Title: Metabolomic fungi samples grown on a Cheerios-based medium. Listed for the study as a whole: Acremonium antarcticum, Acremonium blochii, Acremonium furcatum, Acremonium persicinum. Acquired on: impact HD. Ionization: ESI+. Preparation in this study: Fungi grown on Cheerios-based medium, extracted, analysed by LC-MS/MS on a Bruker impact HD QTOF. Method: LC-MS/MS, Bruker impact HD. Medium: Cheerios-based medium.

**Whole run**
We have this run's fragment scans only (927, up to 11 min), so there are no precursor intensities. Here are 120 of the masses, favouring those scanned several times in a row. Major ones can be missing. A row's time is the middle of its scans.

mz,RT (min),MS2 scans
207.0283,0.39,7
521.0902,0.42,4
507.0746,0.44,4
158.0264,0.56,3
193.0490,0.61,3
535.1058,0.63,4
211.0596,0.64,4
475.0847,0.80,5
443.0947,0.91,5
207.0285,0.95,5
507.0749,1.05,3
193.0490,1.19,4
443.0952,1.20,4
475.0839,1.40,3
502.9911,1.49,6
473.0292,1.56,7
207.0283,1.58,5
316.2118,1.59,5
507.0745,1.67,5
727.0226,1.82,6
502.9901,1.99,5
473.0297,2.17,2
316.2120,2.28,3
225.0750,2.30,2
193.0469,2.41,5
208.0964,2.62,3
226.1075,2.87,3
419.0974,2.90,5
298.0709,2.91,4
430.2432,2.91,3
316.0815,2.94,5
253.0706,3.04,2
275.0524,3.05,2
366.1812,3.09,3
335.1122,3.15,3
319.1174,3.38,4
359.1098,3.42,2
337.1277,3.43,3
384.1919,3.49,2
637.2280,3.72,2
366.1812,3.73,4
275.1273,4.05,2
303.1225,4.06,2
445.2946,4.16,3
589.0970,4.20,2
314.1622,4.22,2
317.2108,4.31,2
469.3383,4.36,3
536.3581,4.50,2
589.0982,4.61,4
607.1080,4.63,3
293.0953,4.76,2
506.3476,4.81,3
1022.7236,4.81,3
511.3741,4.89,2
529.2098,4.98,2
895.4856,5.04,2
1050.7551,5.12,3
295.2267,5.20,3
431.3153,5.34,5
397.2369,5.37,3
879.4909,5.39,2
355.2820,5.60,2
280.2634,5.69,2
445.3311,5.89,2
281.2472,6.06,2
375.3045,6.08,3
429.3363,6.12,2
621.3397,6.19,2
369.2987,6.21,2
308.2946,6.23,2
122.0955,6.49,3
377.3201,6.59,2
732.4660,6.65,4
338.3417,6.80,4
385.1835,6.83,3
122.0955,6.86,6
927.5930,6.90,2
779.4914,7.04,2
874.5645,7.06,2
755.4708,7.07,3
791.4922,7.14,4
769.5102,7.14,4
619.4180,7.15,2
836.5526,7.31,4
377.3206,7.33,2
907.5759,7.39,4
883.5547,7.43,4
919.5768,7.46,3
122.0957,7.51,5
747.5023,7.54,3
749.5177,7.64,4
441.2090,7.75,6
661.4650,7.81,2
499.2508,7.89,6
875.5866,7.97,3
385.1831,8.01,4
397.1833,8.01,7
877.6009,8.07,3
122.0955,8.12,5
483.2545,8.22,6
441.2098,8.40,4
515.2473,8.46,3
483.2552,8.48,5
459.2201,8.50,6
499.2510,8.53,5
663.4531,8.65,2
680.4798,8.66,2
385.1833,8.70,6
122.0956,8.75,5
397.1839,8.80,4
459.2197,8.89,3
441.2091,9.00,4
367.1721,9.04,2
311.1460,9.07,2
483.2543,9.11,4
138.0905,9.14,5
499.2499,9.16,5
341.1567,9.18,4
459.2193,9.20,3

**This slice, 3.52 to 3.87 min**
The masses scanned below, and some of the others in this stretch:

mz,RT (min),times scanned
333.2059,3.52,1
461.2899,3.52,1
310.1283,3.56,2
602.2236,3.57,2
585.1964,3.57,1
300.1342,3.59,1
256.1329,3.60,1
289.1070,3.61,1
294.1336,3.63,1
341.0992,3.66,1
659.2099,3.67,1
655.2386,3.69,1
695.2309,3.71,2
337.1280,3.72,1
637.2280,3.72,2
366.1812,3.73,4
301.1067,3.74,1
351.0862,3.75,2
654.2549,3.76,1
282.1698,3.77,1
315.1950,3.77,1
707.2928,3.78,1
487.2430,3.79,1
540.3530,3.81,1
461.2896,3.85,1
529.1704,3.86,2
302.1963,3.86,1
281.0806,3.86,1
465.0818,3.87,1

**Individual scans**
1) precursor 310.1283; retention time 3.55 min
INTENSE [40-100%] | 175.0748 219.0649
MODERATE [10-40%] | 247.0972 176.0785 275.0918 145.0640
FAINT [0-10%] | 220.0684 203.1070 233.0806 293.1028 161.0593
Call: C15H20NO6+; most likely C15H16O6 as [M+NH4]+. No structure assigned.
Peak formulas, by exact mass: m/z 145.0640 C10H9O+; m/z 175.0748 C11H11O2+; m/z 219.0649 C12H11O4+ loss of C3H9NO2; m/z 233.0806 C13H13O4+ loss of C2H7NO2; m/z 275.0918 C15H15O5+ loss of H2O + NH3
Structure candidates for C15H16O6 [M+NH4]+, most likely first: COc1c(C)c(OCC=C(C)C(=O)O)cc2c1COC2=O, p=15%; COc1c(C)c2c(c(O)c1CC=C(C)C(=O)O)C(=O)OC2, p=10%; COc1c(C)c2c(c3c1CC(C(C)C(=O)O)O3)C(=O)OC2 (in silico), p=5%; none of these, p=70%

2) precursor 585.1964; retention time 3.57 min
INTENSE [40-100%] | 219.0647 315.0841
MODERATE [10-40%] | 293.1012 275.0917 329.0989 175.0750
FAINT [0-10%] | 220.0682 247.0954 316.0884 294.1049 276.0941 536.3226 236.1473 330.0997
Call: Comes out with scan 1, and together they fit one molecule, C15H16O6, as [M+NH4]+ there and [2M+H]+ here. That would make the ion C30H33O12+.
Peak formulas, by exact mass: m/z 175.0750 C11H11O2+; m/z 219.0647 C12H11O4+; m/z 247.0954 C14H15O4+; m/z 275.0917 C15H15O5+; m/z 293.1012 C15H17O6+; m/z 315.0841 C17H15O6+

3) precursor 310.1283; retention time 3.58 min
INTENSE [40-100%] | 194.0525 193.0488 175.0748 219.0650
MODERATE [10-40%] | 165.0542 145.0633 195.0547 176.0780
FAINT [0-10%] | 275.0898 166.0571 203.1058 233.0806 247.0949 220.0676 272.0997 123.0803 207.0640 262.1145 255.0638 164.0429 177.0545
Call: C15H20NO6+; most likely C15H16O6 as [M+NH4]+. No structure assigned.
Peak formulas, by exact mass: m/z 123.0803 C8H11O+; m/z 145.0633 C10H9O+; m/z 165.0542 C9H9O3+; m/z 175.0748 C11H11O2+; m/z 193.0488 C10H9O4+; m/z 203.1058 C13H15O2+; m/z 219.0650 C12H11O4+ loss of C3H9NO2; m/z 233.0806 C13H13O4+ loss of C2H7NO2; m/z 247.0949 C14H15O4+ loss of CH5NO2; m/z 275.0898 C15H15O5+ loss of H2O + NH3
Structure candidates for C15H16O6 [M+NH4]+, most likely first: COc1c(C)c(OCC=C(C)C(=O)O)cc2c1COC2=O, p=15%; COc1c(C)c2c(c(O)c1CC=C(C)C(=O)O)C(=O)OC2, p=10%; COc1c(C)c2c(c3c1CC(C(C)C(=O)O)O3)C(=O)OC2 (in silico), p=5%; none of these, p=70%

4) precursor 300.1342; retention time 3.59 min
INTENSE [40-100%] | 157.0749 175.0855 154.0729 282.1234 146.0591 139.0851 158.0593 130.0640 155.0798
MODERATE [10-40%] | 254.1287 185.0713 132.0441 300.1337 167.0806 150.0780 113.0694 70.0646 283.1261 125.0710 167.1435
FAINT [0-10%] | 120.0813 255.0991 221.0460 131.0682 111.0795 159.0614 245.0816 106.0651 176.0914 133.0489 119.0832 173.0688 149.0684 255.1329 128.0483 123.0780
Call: C16H18N3O3+; most likely C16H17N3O3 as [M+H]+. No structure assigned. Class: Indoles and derivatives.
Peak formulas, by exact mass: m/z 70.0646 C4H8N+; m/z 106.0651 C7H8N+; m/z 111.0795 C7H11O+; m/z 125.0710 C6H9N2O+; m/z 128.0483 C9H6N+; m/z 130.0640 C9H8N+; m/z 132.0441 C8H6NO+; m/z 146.0591 C9H8NO+; m/z 150.0780 C8H10N2O+•; m/z 154.0729 C7H10N2O2+•; m/z 157.0749 C10H9N2+; m/z 158.0593 C10H8NO+; m/z 167.0806 C8H11N2O2+; m/z 175.0855 C10H11N2O+; m/z 254.1287 C15H16N3O+ loss of CH2O2; m/z 282.1234 C16H16N3O2+ loss of H2O; m/z 300.1337 precursor
Structure candidates for C16H17N3O3 [M+H]+, most likely first: O=C1C2CC3(O)c4ccccc4NC3N2C(=O)C2CCCN12, p=52%; none of these, p=48%

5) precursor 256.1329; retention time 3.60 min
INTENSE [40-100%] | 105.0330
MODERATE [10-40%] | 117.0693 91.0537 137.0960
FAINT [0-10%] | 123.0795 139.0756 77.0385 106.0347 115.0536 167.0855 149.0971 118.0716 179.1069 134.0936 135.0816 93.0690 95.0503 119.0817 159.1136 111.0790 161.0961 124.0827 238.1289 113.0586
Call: The ion is C16H18NO2+.
Peak formulas, by exact mass: m/z 77.0385 C6H5+; m/z 91.0537 C7H7+; m/z 93.0690 C7H9+; m/z 105.0330 C7H5O+; m/z 115.0536 C9H7+; m/z 117.0693 C9H9+; m/z 123.0795 C8H11O+; m/z 137.0960 C9H13O+; m/z 139.0756 C8H11O2+; m/z 167.0855 C13H11+ loss of C3H7NO2; m/z 179.1069 C11H15O2+ loss of C5H3N

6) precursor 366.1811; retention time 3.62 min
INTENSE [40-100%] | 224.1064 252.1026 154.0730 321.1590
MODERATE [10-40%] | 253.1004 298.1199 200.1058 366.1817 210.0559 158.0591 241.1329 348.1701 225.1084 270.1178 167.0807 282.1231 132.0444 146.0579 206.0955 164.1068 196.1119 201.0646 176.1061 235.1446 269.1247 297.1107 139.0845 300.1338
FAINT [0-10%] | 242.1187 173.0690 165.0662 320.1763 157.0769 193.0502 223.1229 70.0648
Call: C21H24N3O3+; most likely C21H23N3O3 as [M+H]+. No structure assigned.
Peak formulas, by exact mass: m/z 70.0648 C4H8N+; m/z 132.0444 C8H6NO+; m/z 154.0730 C7H10N2O2+•; m/z 158.0591 C10H8NO+; m/z 164.1068 C10H14NO+; m/z 165.0662 C8H9N2O2+; m/z 167.0807 C8H11N2O2+; m/z 176.1061 C11H14NO+; m/z 196.1119 C14H14N+; m/z 200.1058 C13H14NO+; m/z 201.0646 C11H9N2O2+; m/z 206.0955 C15H12N+; m/z 223.1229 C15H15N2+; m/z 224.1064 C15H14NO+; m/z 241.1329 C15H17N2O+; m/z 253.1004 C20H13+; m/z 282.1231 C16H16N3O2+ loss of C5H8O; m/z 297.1107 C16H15N3O3+•; m/z 300.1338 C16H18N3O3+ loss of C5H6; m/z 321.1590 C20H21N2O2+ loss of CH3NO; m/z 348.1701 C21H22N3O2+ loss of H2O; m/z 366.1817 precursor

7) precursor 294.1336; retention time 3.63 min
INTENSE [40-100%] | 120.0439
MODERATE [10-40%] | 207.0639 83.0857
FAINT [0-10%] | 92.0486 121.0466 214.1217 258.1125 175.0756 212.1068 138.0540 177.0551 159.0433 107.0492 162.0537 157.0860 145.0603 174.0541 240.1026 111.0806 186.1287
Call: C15H20NO5+; most likely C15H19NO5 as [M+H]+. No structure assigned.
Peak formulas, by exact mass: m/z 83.0857 C6H11+; m/z 92.0486 C6H6N+; m/z 107.0492 C7H7O+; m/z 120.0439 C7H6NO+; m/z 138.0540 C7H8NO2+; m/z 159.0433 C10H7O2+; m/z 162.0537 C9H8NO2+; m/z 175.0756 C11H11O2+; m/z 207.0639 C11H11O4+ loss of C4H9NO; m/z 212.1068 C14H14NO+; m/z 214.1217 C14H16NO+ loss of CH4O4; m/z 258.1125 C15H16NO3+ loss of 2 H2O
Structure candidates for C15H19NO5 [M+H]+, most likely first: O=C(O)CCCCCCC(=O)Nc1ccccc1C(=O)O (in silico), p=23%; none of these, p=77%

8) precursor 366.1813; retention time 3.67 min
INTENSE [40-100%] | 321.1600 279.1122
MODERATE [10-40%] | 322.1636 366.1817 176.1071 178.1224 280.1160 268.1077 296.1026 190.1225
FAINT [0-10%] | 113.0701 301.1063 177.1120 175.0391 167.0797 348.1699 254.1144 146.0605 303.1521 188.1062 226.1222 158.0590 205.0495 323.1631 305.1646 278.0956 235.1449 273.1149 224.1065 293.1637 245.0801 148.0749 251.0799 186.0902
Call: C21H24N3O3+; most likely C21H23N3O3 as [M+H]+. No structure assigned.
Peak formulas, by exact mass: m/z 113.0701 C5H9N2O+; m/z 158.0590 C10H8NO+; m/z 175.0391 C10H7O3+; m/z 176.1071 C11H14NO+; m/z 178.1224 C11H16NO+; m/z 188.1062 C12H14NO+; m/z 190.1225 C12H16NO+; m/z 226.1222 C15H16NO+; m/z 268.1077 C15H14N3O2+ loss of C6H10O; m/z 279.1122 C17H15N2O2+ loss of C4H9NO; m/z 296.1026 C16H14N3O3+ loss of C5H10; m/z 321.1600 C20H21N2O2+ loss of CH3NO; m/z 348.1699 C21H22N3O2+ loss of H2O; m/z 366.1817 precursor
Structure candidates for C21H23N3O3 [M+H]+, most likely first: Brevianamide C, CC(C)C1CC23CCCN2C(=O)C1(C=C1Nc2ccccc2C1=O)NC3=O, p=19%; Brevianamide D, CC(C)C1CC2(C=C3Nc4ccccc4C3=O)NC(=O)C13CCCN3C2=O, p=13%; Brevianamide A, CC1(C)C2CC34CCCN3C(=O)C2(CC12Nc1ccccc1C2=O)N=C4O, p=7%; Brevianamide Y, CC1(C)C2CC34CCCN3C(=O)C2(CC12C(=O)Nc1ccccc12)NC4=O, p=3%; none of these, p=58%

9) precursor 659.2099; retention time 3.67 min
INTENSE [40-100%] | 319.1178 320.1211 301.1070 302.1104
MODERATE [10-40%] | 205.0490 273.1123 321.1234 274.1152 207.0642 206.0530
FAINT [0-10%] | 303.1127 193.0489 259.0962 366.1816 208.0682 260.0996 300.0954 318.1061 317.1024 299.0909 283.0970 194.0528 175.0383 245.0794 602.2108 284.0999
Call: Best ion formula, uncertain: C34H36NaO12+. Another ion of the same compound would help confirm this.
Peak formulas, by exact mass: m/z 193.0489 C10H9O4+; m/z 205.0490 C11H9O4+; m/z 207.0642 C11H11O4+; m/z 259.0962 C15H15O4+; m/z 273.1123 C16H17O4+; m/z 274.1152 C14H19NaO4+•; m/z 299.0909 C17H15O5+; m/z 301.1070 C17H17O5+; m/z 302.1104 C15H19NaO5+•; m/z 317.1024 C17H17O6+; m/z 319.1178 C17H19O6+; m/z 320.1211 C15H21NaO6+•

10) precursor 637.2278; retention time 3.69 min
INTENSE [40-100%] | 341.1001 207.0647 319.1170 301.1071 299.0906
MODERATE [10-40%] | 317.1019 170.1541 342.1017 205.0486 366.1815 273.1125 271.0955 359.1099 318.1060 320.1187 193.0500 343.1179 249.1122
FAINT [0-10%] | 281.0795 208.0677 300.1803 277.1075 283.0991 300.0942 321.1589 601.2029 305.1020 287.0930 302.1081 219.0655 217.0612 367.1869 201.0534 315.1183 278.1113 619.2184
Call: Best ion formula, uncertain: C34H37O12+.
Peak formulas, by exact mass: m/z 201.0534 C12H9O3+; m/z 205.0486 C11H9O4+; m/z 207.0647 C11H11O4+; m/z 249.1122 C14H17O4+; m/z 271.0955 C16H15O4+; m/z 273.1125 C16H17O4+; m/z 281.0795 C17H13O4+; m/z 299.0906 C17H15O5+; m/z 301.1071 C17H17O5+; m/z 305.1020 C16H17O6+; m/z 317.1019 C17H17O6+; m/z 319.1170 C17H19O6+; m/z 341.1001 C19H17O6+; m/z 343.1179 C19H19O6+; m/z 359.1099 C19H19O7+; m/z 366.1815 C23H26O4+•; m/z 601.2029 C34H33O10+ loss of 2 H2O

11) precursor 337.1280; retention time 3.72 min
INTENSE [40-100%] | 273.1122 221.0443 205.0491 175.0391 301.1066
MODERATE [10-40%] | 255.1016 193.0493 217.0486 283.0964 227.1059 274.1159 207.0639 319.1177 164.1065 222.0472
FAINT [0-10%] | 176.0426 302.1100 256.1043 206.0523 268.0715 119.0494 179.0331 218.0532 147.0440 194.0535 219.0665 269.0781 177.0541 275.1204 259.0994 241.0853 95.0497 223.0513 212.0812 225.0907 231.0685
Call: [M+H]+ of C17H20O7; best candidate, uncertain: COc1c(C)c2c(c(O)c1CC=C(C)C(O)CC(=O)O)C(=O)OC2.
Peak formulas, by exact mass: m/z 95.0497 C6H7O+; m/z 119.0494 C8H7O+; m/z 147.0440 C9H7O2+; m/z 175.0391 C10H7O3+; m/z 177.0541 C10H9O3+; m/z 179.0331 C9H7O4+; m/z 193.0493 C10H9O4+; m/z 205.0491 C11H9O4+; m/z 207.0639 C11H11O4+; m/z 217.0486 C12H9O4+; m/z 221.0443 C11H9O5+; m/z 227.1059 C15H15O2+; m/z 241.0853 C15H13O3+; m/z 255.1016 C16H15O3+; m/z 273.1122 C16H17O4+ loss of CH2O2 + H2O; m/z 283.0964 C17H15O4+ loss of 3 H2O; m/z 301.1066 C17H17O5+ loss of 2 H2O; m/z 319.1177 C17H19O6+ loss of H2O
Structure candidates for C17H20O7 [M+H]+, most likely first: COc1c(C)c2c(c(O)c1CC=C(C)C(O)CC(=O)O)C(=O)OC2, p=52%; COc1c(C)c2c(c(O)c1CC=C(C)CCC(=O)O)C(=O)OC2O (in silico), p=4%; COc1c(CC=C(C)CCC(=O)O)c(O)c2c(c1CO)COC2=O (in silico), p=3%; none of these, p=41%

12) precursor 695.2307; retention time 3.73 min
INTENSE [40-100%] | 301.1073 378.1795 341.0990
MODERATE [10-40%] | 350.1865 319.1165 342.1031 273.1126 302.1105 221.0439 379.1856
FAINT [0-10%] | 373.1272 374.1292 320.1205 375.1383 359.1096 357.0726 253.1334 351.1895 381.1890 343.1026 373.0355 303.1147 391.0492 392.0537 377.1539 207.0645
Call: Best ion formula, uncertain: C34H40NaO14+. Another ion of the same compound would help confirm this.
Peak formulas, by exact mass: m/z 221.0439 C11H9O5+; m/z 301.1073 C17H17O5+; m/z 319.1165 C17H19O6+; m/z 350.1865 C23H26O3+•; m/z 373.1272 C20H21O7+

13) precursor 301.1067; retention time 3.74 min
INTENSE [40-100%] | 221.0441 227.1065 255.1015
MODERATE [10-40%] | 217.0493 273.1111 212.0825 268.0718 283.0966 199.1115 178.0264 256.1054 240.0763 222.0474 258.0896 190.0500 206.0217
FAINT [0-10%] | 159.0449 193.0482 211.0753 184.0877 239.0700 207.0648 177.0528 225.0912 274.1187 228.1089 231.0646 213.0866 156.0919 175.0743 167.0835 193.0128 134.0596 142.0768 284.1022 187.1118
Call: Elutes with scan 11, and the two masses fit one molecule, C17H20O7, as [M+H]+ there and [M+H-2H2O]+ here. The ion is then C17H17O5+.
Peak formulas, by exact mass: m/z 175.0743 C11H11O2+; m/z 178.0264 C9H6O4+•; m/z 187.1118 C13H15O+; m/z 193.0128 C9H5O5+; m/z 193.0482 C10H9O4+; m/z 199.1115 C14H15O+; m/z 207.0648 C11H11O4+ loss of C6H6O; m/z 211.0753 C14H11O2+ loss of C3H6O3; m/z 212.0825 C14H12O2+•; m/z 217.0493 C12H9O4+ loss of C5H8O; m/z 221.0441 C11H9O5+ loss of C6H8; m/z 225.0912 C15H13O2+ loss of C2H4O3; m/z 227.1065 C15H15O2+ loss of C2H2O3; m/z 231.0646 C13H11O4+ loss of C4H6O; m/z 239.0700 C15H11O3+ loss of C2H6O2; m/z 240.0763 C15H12O3+•; m/z 255.1015 C16H15O3+ loss of CH2O2; m/z 268.0718 C16H12O4+•; m/z 273.1111 C16H17O4+ loss of CO; m/z 283.0966 C17H15O4+ loss of H2O

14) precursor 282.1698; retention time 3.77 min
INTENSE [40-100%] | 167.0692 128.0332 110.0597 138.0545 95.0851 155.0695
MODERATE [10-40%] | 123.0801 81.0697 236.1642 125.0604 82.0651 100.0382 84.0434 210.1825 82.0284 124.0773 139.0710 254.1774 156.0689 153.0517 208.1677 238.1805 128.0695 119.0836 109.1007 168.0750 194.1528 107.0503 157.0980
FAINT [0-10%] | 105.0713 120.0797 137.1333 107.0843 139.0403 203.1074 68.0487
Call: C15H24NO4+; most likely C15H23NO4 as [M+H]+. No structure assigned.
Peak formulas, by exact mass: m/z 68.0487 C4H6N+; m/z 81.0697 C6H9+; m/z 82.0284 C4H4NO+; m/z 82.0651 C5H8N+; m/z 84.0434 C4H6NO+; m/z 95.0851 C7H11+; m/z 100.0382 C4H6NO2+; m/z 107.0843 C8H11+; m/z 109.1007 C8H13+; m/z 110.0597 C6H8NO+; m/z 120.0797 C8H10N+; m/z 123.0801 C8H11O+; m/z 128.0332 C5H6NO3+; m/z 128.0695 C6H10NO2+; m/z 138.0545 C7H8NO2+; m/z 155.0695 C8H11O3+; m/z 167.0692 C9H11O3+; m/z 194.1528 C12H20NO+ loss of C3H4O3; m/z 208.1677 C13H22NO+ loss of C2H2O3; m/z 236.1642 C14H22NO2+ loss of CH2O2; m/z 238.1805 C14H24NO2+ loss of CO2
Structure candidates for C15H23NO4 [M+H]+, most likely first: Cycloheximide, CC1CC(C)C(=O)C(C(O)CC2CC(=O)NC(=O)C2)C1, p=46%; Myxofacycline C, CC(C)CCCCC(=O)c1cc(CCCC(=O)O)no1, p=10%; dec-2-ynyl N-[(2S,3R)-2-methyl-4-oxooxetan-3-yl]carbamate, CCCCCCCC#CCOC(=O)NC1C(=O)OC1C, p=4%; none of these, p=40%

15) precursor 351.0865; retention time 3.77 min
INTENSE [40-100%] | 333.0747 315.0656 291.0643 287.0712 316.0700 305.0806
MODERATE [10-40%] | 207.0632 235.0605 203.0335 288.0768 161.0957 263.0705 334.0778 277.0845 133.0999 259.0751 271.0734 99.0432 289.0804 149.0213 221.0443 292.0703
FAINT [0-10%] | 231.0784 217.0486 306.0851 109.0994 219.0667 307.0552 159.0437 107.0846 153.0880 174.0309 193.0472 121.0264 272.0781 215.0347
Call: The ion is C20H15O6+. This scan alone may not settle the call.
Peak formulas, by exact mass: m/z 99.0432 C5H7O2+; m/z 159.0437 C10H7O2+; m/z 203.0335 C11H7O4+; m/z 217.0486 C12H9O4+; m/z 221.0443 C11H9O5+; m/z 231.0784 C17H11O+; m/z 259.0751 C18H11O2+ loss of C2H4O4; m/z 263.0705 C17H11O3+ loss of C3H4O3; m/z 271.0734 C19H11O2+ loss of CH4O4; m/z 277.0845 C18H13O3+ loss of C2H2O3; m/z 291.0643 C18H11O4+ loss of C2H4O2; m/z 305.0806 C19H13O4+ loss of CH2O2; m/z 315.0656 C20H11O4+ loss of 2 H2O; m/z 333.0747 C20H13O5+ loss of H2O

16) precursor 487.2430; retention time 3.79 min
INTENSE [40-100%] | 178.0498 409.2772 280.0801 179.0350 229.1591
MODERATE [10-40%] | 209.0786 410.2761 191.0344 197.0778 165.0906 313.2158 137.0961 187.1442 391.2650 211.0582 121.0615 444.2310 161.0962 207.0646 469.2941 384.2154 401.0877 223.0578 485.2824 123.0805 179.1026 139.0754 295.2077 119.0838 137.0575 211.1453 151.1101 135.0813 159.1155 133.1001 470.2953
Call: The ion is C26H35N2O7+. This scan alone may not settle the call.

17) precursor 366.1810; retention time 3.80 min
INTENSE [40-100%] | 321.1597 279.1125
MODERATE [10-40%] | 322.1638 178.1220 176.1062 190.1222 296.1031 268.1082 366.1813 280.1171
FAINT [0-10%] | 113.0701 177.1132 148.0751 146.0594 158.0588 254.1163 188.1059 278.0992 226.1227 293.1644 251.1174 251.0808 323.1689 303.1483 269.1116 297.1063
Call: The ion is C21H24N3O3+.
Peak formulas, by exact mass: m/z 113.0701 C5H9N2O+; m/z 146.0594 C9H8NO+; m/z 148.0751 C9H10NO+; m/z 158.0588 C10H8NO+; m/z 176.1062 C11H14NO+; m/z 178.1220 C11H16NO+; m/z 188.1059 C12H14NO+; m/z 190.1222 C12H16NO+; m/z 254.1163 C16H16NO2+; m/z 279.1125 C17H15N2O2+ loss of C4H9NO; m/z 296.1031 C16H14N3O3+ loss of C5H10; m/z 321.1597 C20H21N2O2+ loss of CH3NO; m/z 366.1813 precursor

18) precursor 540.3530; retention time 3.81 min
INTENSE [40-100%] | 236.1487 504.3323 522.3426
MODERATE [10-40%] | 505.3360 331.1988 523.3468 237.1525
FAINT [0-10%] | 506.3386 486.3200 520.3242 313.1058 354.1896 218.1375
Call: Best ion formula, uncertain: C29H50NO8+.
Peak formulas, by exact mass: m/z 236.1487 C10H22NO5+; m/z 486.3200 C29H44NO5+ loss of 3 H2O; m/z 504.3323 C29H46NO6+ loss of 2 H2O; m/z 522.3426 C29H48NO7+ loss of H2O

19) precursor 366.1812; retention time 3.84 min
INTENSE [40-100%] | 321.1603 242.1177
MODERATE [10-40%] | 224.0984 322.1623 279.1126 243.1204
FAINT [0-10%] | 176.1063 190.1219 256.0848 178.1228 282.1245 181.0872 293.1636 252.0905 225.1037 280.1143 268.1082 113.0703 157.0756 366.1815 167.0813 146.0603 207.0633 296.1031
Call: C21H24N3O3+; most likely C21H23N3O3 as [M+H]+. No structure assigned.

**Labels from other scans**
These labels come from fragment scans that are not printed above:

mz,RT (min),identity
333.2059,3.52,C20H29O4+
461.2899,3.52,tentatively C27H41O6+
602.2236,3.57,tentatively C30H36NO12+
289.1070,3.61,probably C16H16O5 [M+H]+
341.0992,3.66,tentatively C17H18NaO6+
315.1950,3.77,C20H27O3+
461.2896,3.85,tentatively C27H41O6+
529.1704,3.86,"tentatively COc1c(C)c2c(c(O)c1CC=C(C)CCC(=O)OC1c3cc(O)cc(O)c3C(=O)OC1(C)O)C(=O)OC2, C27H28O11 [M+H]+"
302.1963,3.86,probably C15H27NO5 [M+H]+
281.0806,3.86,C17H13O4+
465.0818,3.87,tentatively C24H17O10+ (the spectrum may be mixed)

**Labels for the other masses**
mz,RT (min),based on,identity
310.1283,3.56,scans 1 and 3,probably C15H16O6 [M+NH4]+
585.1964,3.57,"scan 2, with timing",probably [2M+H]+ of the molecule that gives 310.1283 (C15H16O6)
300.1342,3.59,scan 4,probably C16H17N3O3 [M+H]+
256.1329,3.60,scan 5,C16H18NO2+
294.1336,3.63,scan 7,probably C15H19NO5 [M+H]+
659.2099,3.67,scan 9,tentatively C34H36NaO12+
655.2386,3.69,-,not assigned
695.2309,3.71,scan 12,tentatively C34H40NaO14+
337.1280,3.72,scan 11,"tentatively COc1c(C)c2c(c(O)c1CC=C(C)C(O)CC(=O)O)C(=O)OC2, C17H20O7 [M+H]+"
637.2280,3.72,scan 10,tentatively C34H37O12+
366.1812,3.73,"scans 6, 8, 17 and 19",probably C21H23N3O3 [M+H]+
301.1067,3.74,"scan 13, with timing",probably [M+H-2H2O]+ of the molecule that gives 337.1280 (C17H20O7)
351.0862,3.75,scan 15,probably C20H15O6+
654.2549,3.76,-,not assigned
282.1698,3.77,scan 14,probably C15H23NO4 [M+H]+
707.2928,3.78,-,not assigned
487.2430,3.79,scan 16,probably C26H35N2O7+
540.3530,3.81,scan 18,tentatively C29H50NO8+

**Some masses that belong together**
- At 3.56 min, 2 masses probably come from one molecule, C15H16O6: 310.1283 [M+NH4]+ and 585.1964 [2M+H]+.
- At 3.72 min, 2 masses probably come from one molecule, tentatively COc1c(C)c2c(c(O)c1CC=C(C)C(O)CC(=O)O)C(=O)OC2 (C17H20O7): 337.1280 [M+H]+ and 301.1067 [M+H-2H2O]+.